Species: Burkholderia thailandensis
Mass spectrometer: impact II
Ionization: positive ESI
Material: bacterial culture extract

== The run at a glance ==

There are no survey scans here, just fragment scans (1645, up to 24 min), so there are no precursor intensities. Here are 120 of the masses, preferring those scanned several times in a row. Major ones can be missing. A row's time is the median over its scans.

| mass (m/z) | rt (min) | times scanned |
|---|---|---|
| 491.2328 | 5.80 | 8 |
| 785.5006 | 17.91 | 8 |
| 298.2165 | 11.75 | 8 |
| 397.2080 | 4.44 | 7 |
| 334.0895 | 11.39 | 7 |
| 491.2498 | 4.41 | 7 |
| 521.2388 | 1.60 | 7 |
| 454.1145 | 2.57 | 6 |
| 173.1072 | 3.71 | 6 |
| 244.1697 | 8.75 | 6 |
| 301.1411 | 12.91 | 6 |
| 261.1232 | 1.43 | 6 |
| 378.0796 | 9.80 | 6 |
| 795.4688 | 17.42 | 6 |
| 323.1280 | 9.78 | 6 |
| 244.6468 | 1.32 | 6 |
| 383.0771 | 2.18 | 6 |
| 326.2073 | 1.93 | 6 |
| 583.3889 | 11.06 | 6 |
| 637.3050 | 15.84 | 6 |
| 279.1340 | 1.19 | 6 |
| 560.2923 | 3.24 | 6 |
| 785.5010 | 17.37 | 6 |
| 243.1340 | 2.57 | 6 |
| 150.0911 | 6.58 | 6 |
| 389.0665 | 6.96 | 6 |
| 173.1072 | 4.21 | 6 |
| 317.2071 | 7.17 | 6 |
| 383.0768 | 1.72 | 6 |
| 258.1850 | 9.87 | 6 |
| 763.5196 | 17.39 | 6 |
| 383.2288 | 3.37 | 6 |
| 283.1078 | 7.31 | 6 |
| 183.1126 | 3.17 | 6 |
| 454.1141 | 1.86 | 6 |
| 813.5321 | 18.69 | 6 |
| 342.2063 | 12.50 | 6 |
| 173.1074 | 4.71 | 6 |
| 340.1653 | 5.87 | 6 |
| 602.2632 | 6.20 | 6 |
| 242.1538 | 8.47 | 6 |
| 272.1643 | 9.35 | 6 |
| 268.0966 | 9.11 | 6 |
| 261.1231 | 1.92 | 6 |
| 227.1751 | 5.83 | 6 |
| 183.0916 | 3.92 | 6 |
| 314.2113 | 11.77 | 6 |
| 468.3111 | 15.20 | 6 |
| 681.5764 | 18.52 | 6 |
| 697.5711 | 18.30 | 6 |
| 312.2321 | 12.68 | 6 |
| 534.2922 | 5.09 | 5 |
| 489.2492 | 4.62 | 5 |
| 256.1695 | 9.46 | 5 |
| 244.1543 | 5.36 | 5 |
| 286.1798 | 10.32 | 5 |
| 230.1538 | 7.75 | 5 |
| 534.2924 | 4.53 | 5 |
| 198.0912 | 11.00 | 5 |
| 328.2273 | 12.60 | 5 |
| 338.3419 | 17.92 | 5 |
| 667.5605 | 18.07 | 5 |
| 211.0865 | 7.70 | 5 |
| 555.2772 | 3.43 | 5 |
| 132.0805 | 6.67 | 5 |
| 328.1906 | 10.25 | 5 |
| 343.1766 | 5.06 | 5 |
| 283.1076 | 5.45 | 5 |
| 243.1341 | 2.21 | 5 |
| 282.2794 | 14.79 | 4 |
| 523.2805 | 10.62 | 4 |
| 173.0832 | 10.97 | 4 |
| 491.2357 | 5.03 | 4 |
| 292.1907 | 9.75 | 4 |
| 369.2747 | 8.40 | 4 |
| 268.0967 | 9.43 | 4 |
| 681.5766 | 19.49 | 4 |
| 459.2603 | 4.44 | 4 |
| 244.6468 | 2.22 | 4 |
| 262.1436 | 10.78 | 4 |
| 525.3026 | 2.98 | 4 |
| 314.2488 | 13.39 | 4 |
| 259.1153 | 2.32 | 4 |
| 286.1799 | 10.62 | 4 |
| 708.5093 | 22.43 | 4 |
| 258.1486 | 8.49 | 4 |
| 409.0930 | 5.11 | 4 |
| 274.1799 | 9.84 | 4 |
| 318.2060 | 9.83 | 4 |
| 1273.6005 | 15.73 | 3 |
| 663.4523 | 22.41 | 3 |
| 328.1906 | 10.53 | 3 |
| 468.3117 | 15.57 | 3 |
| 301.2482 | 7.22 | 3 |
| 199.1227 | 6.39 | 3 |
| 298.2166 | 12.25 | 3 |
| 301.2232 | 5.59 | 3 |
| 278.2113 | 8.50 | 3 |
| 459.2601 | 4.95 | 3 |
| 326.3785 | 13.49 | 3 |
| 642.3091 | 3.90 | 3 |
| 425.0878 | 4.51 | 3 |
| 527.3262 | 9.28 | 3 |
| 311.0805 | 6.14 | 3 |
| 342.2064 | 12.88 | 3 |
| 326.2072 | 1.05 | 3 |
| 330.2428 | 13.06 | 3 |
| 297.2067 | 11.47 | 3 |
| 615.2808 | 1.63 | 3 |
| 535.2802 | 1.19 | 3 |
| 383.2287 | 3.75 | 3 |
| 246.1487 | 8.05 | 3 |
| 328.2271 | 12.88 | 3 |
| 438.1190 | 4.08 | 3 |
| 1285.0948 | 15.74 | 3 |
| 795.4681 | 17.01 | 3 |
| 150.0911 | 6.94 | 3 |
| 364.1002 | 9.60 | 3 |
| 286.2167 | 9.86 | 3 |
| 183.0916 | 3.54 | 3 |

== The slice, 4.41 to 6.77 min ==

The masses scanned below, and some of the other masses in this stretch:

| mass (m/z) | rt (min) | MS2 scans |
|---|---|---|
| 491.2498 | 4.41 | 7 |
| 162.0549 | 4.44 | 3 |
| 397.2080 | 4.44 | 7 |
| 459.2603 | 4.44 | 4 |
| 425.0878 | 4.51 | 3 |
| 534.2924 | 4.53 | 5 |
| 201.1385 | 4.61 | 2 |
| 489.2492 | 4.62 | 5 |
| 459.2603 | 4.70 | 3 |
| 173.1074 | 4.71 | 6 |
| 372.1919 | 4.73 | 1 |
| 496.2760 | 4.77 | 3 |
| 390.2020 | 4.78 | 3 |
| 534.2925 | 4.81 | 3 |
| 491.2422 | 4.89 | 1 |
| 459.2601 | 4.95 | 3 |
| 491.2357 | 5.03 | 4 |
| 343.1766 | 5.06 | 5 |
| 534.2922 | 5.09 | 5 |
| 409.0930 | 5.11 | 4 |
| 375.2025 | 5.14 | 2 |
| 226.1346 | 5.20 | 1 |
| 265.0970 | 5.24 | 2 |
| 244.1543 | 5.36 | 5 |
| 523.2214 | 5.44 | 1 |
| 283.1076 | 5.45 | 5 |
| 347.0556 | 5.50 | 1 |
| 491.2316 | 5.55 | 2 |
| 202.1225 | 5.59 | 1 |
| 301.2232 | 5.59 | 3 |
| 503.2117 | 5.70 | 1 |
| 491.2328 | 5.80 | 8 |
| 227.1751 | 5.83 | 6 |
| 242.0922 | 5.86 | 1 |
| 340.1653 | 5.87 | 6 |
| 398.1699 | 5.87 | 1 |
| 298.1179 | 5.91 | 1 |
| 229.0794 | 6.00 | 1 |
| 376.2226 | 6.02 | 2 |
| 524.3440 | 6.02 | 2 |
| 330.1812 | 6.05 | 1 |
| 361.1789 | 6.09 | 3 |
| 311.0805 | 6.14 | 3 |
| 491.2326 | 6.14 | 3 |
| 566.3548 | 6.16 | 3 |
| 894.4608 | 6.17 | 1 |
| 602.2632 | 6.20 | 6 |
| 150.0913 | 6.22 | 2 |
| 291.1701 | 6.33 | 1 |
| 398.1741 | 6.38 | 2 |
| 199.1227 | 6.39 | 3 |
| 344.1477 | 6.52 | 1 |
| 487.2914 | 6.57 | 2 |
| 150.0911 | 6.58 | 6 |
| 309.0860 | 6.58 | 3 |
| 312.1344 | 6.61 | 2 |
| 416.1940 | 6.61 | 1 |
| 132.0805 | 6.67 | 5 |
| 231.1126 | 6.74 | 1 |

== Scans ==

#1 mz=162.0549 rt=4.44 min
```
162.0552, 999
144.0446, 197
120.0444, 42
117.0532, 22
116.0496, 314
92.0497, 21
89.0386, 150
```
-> Assigned ions: 144.0446 C9H6NO+, 120.0444 C7H6NO+, 116.0496 C8H6N+, 92.0497 C6H6N+, 89.0386 C7H5+. Likely formula C9H7NO2 ([M+H]+, ion C9H8NO2+). Estimated probability 1.00. Class: Quinolines and derivatives.

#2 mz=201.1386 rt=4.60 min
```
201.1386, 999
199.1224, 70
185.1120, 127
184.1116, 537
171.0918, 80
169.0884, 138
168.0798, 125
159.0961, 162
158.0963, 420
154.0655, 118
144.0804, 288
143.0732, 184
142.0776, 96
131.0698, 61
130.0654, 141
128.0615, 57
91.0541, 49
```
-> Peaks explained: 184.1116 C13H14N+, 158.0963 C11H12N+. Likely formula C13H16N2 ([M+H]+, ion C13H17N2+). Estimated probability 0.70.

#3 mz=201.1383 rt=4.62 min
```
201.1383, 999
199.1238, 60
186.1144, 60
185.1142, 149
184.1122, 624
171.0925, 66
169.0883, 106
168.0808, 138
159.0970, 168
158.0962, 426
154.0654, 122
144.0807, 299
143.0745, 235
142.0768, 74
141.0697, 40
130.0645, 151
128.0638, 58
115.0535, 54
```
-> Peaks explained: 184.1122 C13H14N+, 158.0962 C11H12N+. Likely formula C13H16N2 ([M+H]+, ion C13H17N2+). Estimated probability 0.70.

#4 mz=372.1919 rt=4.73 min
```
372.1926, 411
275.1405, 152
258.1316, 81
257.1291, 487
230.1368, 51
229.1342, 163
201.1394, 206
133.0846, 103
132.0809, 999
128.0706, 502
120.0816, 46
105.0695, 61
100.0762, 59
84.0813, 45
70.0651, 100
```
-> Assigned product ions: 132.0809 C9H10N+, 128.0706 C6H10NO2+. Likely formula C20H25N3O4 ([M+H]+, ion C20H26N3O4+). Estimated probability 0.94. Class: Carboxylic acids and derivatives.

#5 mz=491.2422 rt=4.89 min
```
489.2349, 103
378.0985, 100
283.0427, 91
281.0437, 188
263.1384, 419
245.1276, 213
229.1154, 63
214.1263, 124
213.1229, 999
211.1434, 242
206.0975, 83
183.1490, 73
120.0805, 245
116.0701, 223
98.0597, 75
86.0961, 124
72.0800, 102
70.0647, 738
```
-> Fragments with one fitting formula: 120.0805 C8H10N+, 116.0701 C5H10NO2+, 98.0597 C5H8NO+, 86.0961 C5H12N+, 70.0647 C4H8N+. Possible markers: 120.0805 (phenylalanine immonium), 70.0647 (proline immonium).

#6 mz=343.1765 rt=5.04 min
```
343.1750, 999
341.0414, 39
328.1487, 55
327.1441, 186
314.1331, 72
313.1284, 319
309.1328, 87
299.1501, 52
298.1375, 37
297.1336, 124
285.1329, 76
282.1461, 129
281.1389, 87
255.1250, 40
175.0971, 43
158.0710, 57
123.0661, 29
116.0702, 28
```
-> Fragments with one fitting formula: 158.0710 C9H8N3+, 123.0661 C5H7N4+, 116.0702 C5H10NO2+.

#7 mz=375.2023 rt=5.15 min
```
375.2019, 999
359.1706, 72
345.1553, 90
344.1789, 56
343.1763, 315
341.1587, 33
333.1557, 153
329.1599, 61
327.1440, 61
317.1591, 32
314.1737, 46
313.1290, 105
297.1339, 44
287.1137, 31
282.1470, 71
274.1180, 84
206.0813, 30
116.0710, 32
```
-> Fragment formulas: 359.1706 C18H23N4O4+, 345.1553 C17H21N4O4+, 343.1763 C18H23N4O3+, 333.1557 C16H21N4O4+, 313.1290 C16H17N4O3+, 274.1180 C14H16N3O3+. Likely formula C19H26N4O4 ([M+H]+, ion C19H27N4O4+). Estimated probability 0.93.

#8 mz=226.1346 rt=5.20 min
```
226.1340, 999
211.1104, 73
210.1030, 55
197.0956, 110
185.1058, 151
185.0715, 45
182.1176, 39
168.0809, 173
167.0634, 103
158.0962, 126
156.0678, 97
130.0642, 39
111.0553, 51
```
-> Fragments with one fitting formula: 158.0962 C11H12N+.

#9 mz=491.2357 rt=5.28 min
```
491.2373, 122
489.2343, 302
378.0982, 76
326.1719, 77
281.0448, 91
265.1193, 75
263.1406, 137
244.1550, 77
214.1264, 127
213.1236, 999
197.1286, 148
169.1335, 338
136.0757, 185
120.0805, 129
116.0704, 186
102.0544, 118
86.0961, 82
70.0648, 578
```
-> Tentative formulas, best first: C23H36N2NaO8+, score 0.19. Fragments with one fitting formula: 169.1335 C9H17N2O+, 136.0757 C8H10NO+, 120.0805 C8H10N+, 116.0704 C5H10NO2+, 70.0648 C4H8N+. Possible markers: 136.0757 (tyrosine immonium), 70.0648 (proline immonium).

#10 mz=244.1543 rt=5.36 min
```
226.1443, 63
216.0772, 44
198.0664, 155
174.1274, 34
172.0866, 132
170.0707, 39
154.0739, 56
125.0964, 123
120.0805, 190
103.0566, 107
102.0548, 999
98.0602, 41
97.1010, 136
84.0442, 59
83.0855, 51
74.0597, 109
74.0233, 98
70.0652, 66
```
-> Fragments: 226.1443 C12H20NO3+, 125.0964 C8H13O+, 102.0548 C4H8NO2+, 97.1010 C7H13+, 74.0597 C3H8NO+, 74.0233 C2H4NO2+. Formula C12H21NO4, ion [M+H]+. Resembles 3-hydroxy-C8-homoserine lactone (CCCCCC(O)CC(=O)NC1CCOC1=O) but not peak for peak; possibly an isomer. Class: Organic acids and derivatives > Carboxylic acids and derivatives.

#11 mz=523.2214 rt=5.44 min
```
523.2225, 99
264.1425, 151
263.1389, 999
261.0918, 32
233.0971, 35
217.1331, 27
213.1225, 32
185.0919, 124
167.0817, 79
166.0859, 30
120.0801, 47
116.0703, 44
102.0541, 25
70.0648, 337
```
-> Fragment formulas: 263.1389 C14H19N2O3+, 185.0919 C8H13N2O3+, 70.0648 C4H8N+. Composition C24H35N4O7S+; not identified further. Estimated probability 1.00. Class: Carboxylic acids and derivatives.

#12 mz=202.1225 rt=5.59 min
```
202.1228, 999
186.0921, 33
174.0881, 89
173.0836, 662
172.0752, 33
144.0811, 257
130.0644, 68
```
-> Fragments: 186.0921 C12H12NO+, 172.0752 C11H10NO+, 144.0811 C10H10N+, 130.0644 C9H8N+. Likely formula C13H15NO ([M+H]+, ion C13H16NO+). Estimated probability 0.96. Class: Quinolines and derivatives.
Candidates for C13H15NO [M+H]+, with the chance of each:
3-methyl-2-propyl-1H-quinolin-4-one, CCCc1[nH]c2ccccc2c(=O)c1C (in silico) 0.10
2,3-diethyl-1H-quinolin-4-one, CCc1[nH]c2ccccc2c(=O)c1CC 0.07
2-butan-2-yl-1H-quinolin-4-one, CCC(C)c1cc(=O)c2ccccc2[nH]1 0.05
4-methoxy-2-propylquinoline, CCCc1cc(OC)c2ccccc2n1 0.05
none of these 0.73

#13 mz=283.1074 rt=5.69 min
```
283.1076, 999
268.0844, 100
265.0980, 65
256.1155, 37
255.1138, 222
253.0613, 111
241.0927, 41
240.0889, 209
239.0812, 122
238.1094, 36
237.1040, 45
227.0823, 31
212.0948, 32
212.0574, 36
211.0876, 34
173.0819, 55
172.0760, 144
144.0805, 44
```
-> Fragments: 255.1138 C15H15N2O2+, 172.0760 C11H10NO+. Likely formula C16H14N2O3 ([M+H]+, ion C16H15N2O3+). Estimated probability 0.98.
Candidates for C16H14N2O3 [M+H]+, with the chance of each:
Deoxynybomycin, Cc1cc(=O)n(C)c2c3c4c(cc12)c(C)cc(=O)n4CO3 0.33
COc1cc2[nH]c3c(c2cc1-c1cnco1)CC(=O)CC3 0.05
COC1=CC(=O)c2c(ncc3c4c([nH]c23)CCCC4)C1=O 0.04
CCc1c(C)cnc2c1C(=O)c1c(C)cc(=O)[nH]c1C2=O 0.04
COc1cc2[nH]c3c(c(=O)c2cc1-c1cnco1)CCC3 0.03
none of these 0.51

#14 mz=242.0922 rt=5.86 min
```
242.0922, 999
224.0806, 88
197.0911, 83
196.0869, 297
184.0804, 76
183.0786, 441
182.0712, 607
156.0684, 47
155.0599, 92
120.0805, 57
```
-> Peaks explained: 196.0869 C12H10N3+, 182.0712 C11H8N3+, 155.0599 C10H7N2+. Likely formula C13H11N3O2 ([M+H]+, ion C13H12N3O2+). Estimated probability 0.98.

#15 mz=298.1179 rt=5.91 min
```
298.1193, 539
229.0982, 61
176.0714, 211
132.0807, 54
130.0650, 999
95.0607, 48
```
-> Fragment formulas: 229.0982 C13H13N2O2+, 176.0714 C10H10NO2+, 132.0807 C9H10N+, 130.0650 C9H8N+, 95.0607 C5H7N2+. Tentative composition C16H16N3O3+. Estimated probability 0.68.

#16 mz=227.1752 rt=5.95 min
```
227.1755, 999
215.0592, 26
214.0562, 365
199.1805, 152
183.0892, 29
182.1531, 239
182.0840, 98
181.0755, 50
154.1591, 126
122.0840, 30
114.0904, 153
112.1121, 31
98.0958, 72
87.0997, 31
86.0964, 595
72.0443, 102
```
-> Assigned ions: 182.1531 C11H20NO+, 114.0904 C6H12NO+, 86.0964 C5H12N+. Composition C12H23N2O2+; not identified further. Estimated probability 0.99. Class: Carboxylic acids and derivatives. May be an in-source fragment.

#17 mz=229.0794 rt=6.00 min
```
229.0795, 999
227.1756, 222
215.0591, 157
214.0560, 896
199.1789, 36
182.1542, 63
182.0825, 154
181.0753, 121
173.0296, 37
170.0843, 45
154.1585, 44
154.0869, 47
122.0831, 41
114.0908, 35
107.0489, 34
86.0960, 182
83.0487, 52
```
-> Likely formula C13H12N2S ([M+H]+, ion C13H13N2S+). A better scan would help confirm this. Estimated probability 0.84.
Candidates for C13H12N2S [M+H]+, with the chance of each:
1-methylsulfanyl-9H-carbazol-2-amine, CSc1c(N)ccc2c1[nH]c1ccccc12 0.17
1-methyl-4-methylthio-beta-carboline, CSc1cnc(C)c2[nH]c3ccccc3c12 0.09
10-methyl-3-phenothiazinamine, CN1c2ccccc2Sc2cc(N)ccc21 0.04
none of these 0.70

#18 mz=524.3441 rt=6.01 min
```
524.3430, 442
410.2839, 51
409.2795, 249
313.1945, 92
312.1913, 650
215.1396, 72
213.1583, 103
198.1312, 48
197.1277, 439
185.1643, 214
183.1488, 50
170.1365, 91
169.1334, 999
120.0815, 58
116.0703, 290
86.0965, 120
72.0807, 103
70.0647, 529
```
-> Assigned product ions: 312.1913 C15H26N3O4+, 169.1334 C9H17N2O+. Likely formula C26H45N5O6 ([M+H]+, ion C26H46N5O6+). Estimated probability 0.98.
Candidates for C26H45N5O6 [M+H]+, with the chance of each:
CC(C)CC(NC(=O)C(N)C(C)C)C(=O)N1CCCC1C(=O)NC(C(=O)N1CCCC1C(=O)O)C(C)C 0.59
CCC(C)C(NC(=O)C(N)C(C)C)C(=O)N1CCCC1C(=O)NC(C(=O)N1CCCC1C(=O)O)C(C)C (in silico) 0.03
none of these 0.38

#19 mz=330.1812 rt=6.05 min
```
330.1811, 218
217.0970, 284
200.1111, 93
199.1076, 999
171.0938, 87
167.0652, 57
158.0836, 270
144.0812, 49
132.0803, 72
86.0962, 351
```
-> Fragments: 199.1076 C9H15N2O3+, 86.0962 C5H12N+. Tentative composition C18H24N3O3+. Estimated probability 0.55.

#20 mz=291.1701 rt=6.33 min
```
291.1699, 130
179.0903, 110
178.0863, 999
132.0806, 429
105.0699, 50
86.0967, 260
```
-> Assigned ions: 178.0863 C10H12NO2+, 132.0806 C9H10N+. Likely formula C16H22N2O3 ([M+H]+, ion C16H23N2O3+). Estimated probability 0.99. Class: Carboxylic acids and derivatives.
Candidates for C16H22N2O3 [M+H]+, with the chance of each:
CCC(C)C(N)C(=O)N1Cc2ccccc2CC1C(=O)O 0.09
CC(C)CC(N)C(=O)N1Cc2ccccc2CC1C(=O)O 0.09
none of these 0.82

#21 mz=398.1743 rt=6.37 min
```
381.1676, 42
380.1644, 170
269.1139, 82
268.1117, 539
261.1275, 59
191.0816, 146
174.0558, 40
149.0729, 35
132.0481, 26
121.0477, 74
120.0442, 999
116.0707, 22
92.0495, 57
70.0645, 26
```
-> Assigned product ions: 380.1644 C18H26N3O4S+, 268.1117 C12H18N3O2S+, 120.0442 C7H6NO+. Likely formula C18H27N3O5S ([M+H]+, ion C18H28N3O5S+). Estimated probability 1.00.
Candidates for C18H27N3O5S [M+H]+, with the chance of each:
CC(C)(CO)C(O)C(=O)NCCC(=O)NCCSC(=O)c1ccccc1N (in silico) 0.13
CC(C)(CO)C(O)C(=O)NCCC(=O)NCCSC(=O)c1ccc(N)cc1 (in silico) 0.03
none of these 0.84

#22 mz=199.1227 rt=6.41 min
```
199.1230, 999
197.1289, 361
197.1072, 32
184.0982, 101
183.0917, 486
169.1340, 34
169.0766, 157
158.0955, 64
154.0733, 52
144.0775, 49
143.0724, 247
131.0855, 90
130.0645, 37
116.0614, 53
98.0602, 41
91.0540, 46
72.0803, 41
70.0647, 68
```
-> Fragment formulas: 183.0917 C12H11N2+, 169.0766 C11H9N2+, 158.0955 C11H12N+, 131.0855 C10H11+, 91.0540 C7H7+, 70.0647 C4H8N+. Likely formula C13H14N2 ([M+H]+, ion C13H15N2+). Estimated probability 0.90.

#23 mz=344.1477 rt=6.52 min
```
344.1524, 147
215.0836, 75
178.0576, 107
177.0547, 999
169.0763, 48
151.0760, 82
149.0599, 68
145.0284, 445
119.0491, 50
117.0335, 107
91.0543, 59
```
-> Peaks explained: 177.0547 C10H9O3+, 151.0760 C9H11O2+, 145.0284 C9H5O2+, 117.0335 C8H5O+. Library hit: n-feruloyl-3-methoxytyramine; C19H21NO5; [M+H]+; COc1cc(C=CC(O)=NCCc2ccc(O)c(OC)c2)ccc1O.

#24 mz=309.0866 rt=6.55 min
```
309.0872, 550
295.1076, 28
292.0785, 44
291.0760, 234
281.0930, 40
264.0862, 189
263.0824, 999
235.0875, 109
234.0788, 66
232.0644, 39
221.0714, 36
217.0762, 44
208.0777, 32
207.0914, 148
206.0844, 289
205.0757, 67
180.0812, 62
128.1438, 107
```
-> Likely formula C17H12N2O4 ([M+H]+, ion C17H13N2O4+). Estimated probability 0.99. Class: Harmala alkaloids.
Candidates for C17H12N2O4 [M+H]+, with the chance of each:
Flazin, O=C(O)c1cc2c([nH]c3ccccc32)c(-c2ccc(CO)o2)n1 0.47
Chaetominedione, O=c1[nH]c(=O)c(-c2ccc(CO)o2)c2[nH]c3ccccc3cc1-2 0.10
O=C(O)c1cccc2[nH]c(C=Cc3ccc4c(c3)OOC4)nc12 0.08
O=C1c2ncccc2-c2[nH]c(=O)c3cc(CO)c(CO)cc3c21 0.03
none of these 0.32

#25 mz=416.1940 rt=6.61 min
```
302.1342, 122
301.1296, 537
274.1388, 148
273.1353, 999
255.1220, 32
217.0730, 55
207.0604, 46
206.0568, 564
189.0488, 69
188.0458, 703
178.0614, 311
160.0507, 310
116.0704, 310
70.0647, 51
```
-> Assigned ions: 301.1296 C15H17N4O3+, 273.1353 C14H17N4O2+, 206.0568 C9H8N3O3+, 188.0458 C9H6N3O2+, 178.0614 C8H8N3O2+, 116.0704 C5H10NO2+. Likely formula C20H25N5O5 ([M+H]+, ion C20H26N5O5+). Estimated probability 0.95. Class: Carboxylic acids and derivatives.

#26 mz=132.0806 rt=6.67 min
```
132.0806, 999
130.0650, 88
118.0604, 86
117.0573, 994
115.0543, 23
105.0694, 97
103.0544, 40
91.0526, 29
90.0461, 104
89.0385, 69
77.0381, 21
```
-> Composition C9H10N+; not identified further. Estimated probability 1.00.

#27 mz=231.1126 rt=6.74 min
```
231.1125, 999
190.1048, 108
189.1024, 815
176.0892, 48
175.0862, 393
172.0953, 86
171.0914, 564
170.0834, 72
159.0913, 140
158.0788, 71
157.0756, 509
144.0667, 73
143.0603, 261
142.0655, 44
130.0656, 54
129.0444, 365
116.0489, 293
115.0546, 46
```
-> Fragments: 189.1024 C11H13N2O+, 171.0914 C11H11N2+. Likely formula C13H14N2O2 ([M+H]+, ion C13H15N2O2+). Estimated probability 0.77.
Candidates for C13H14N2O2 [M+H]+, with the chance of each:
ethyl 2-(3-methylquinoxalin-2-yl)acetate, CCOC(=O)Cc1nc2ccccc2nc1C 0.13
none of these 0.87

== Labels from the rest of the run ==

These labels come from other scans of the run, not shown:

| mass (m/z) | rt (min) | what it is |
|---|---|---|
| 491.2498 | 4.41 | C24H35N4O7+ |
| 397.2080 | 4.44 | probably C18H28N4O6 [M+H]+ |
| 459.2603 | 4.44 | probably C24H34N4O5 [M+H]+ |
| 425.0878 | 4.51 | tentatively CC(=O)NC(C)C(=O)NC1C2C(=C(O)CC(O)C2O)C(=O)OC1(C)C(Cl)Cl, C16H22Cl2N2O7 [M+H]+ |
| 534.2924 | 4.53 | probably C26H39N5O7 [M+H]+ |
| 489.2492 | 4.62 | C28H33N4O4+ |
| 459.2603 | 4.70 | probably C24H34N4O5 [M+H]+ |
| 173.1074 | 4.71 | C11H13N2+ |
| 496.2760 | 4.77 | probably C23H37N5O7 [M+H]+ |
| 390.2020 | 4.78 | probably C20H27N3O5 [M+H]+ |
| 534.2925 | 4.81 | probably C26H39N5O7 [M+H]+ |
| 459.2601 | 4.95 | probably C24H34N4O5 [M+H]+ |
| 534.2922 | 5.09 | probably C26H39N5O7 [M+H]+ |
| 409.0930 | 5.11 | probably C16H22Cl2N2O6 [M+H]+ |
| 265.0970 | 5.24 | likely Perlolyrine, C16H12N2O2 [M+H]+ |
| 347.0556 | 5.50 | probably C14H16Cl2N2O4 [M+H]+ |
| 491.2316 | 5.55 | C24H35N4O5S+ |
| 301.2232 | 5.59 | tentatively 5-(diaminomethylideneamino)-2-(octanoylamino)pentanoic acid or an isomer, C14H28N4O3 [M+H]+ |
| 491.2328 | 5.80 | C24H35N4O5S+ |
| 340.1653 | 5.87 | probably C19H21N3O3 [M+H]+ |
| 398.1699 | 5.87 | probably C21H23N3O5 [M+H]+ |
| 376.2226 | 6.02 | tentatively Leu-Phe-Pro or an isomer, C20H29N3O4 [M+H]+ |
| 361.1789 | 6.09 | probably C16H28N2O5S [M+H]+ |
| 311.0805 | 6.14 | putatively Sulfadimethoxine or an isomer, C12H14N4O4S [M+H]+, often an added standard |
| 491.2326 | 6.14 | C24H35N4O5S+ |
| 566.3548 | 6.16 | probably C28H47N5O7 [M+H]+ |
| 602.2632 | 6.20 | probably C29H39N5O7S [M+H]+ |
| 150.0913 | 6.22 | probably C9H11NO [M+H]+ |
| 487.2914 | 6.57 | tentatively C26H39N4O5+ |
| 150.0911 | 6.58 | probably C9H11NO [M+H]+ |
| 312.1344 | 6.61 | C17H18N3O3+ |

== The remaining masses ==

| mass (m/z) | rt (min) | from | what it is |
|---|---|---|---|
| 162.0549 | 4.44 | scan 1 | probably C9H7NO2 [M+H]+ |
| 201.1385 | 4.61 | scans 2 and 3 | probably C13H16N2 [M+H]+ |
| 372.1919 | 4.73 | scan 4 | probably C20H25N3O4 [M+H]+ |
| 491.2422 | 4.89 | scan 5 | unknown |
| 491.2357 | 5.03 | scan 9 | unknown |
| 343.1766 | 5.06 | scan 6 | unknown |
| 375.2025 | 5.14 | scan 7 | probably C19H26N4O4 [M+H]+ |
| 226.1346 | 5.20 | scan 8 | unknown |
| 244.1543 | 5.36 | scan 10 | tentatively 3-hydroxy-C8-homoserine lactone or an isomer, C12H21NO4 [M+H]+ |
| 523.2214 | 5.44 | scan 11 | C24H35N4O7S+ |
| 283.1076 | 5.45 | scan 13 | probably C16H14N2O3 [M+H]+ |
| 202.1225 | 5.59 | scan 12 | probably C13H15NO [M+H]+ |
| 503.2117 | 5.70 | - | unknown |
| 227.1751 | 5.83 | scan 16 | C12H23N2O2+ |
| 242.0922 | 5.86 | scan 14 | probably C13H11N3O2 [M+H]+ |
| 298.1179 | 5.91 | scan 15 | tentatively C16H16N3O3+ |
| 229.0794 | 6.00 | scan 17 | probably C13H12N2S [M+H]+ |
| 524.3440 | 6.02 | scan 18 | probably C26H45N5O6 [M+H]+ |
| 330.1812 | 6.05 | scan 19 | tentatively C18H24N3O3+ |
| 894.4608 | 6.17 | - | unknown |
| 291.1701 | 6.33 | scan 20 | probably C16H22N2O3 [M+H]+ |
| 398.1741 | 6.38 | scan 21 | probably C18H27N3O5S [M+H]+ |
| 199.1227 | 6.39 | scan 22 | probably C13H14N2 [M+H]+ |
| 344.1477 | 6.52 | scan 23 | putatively n-feruloyl-3-methoxytyramine, C19H21NO5 [M+H]+ |
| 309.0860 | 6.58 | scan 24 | probably C17H12N2O4 [M+H]+ |
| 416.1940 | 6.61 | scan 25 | probably C20H25N5O5 [M+H]+ |
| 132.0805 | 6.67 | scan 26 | C9H10N+ |
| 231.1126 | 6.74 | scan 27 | probably C13H14N2O2 [M+H]+ |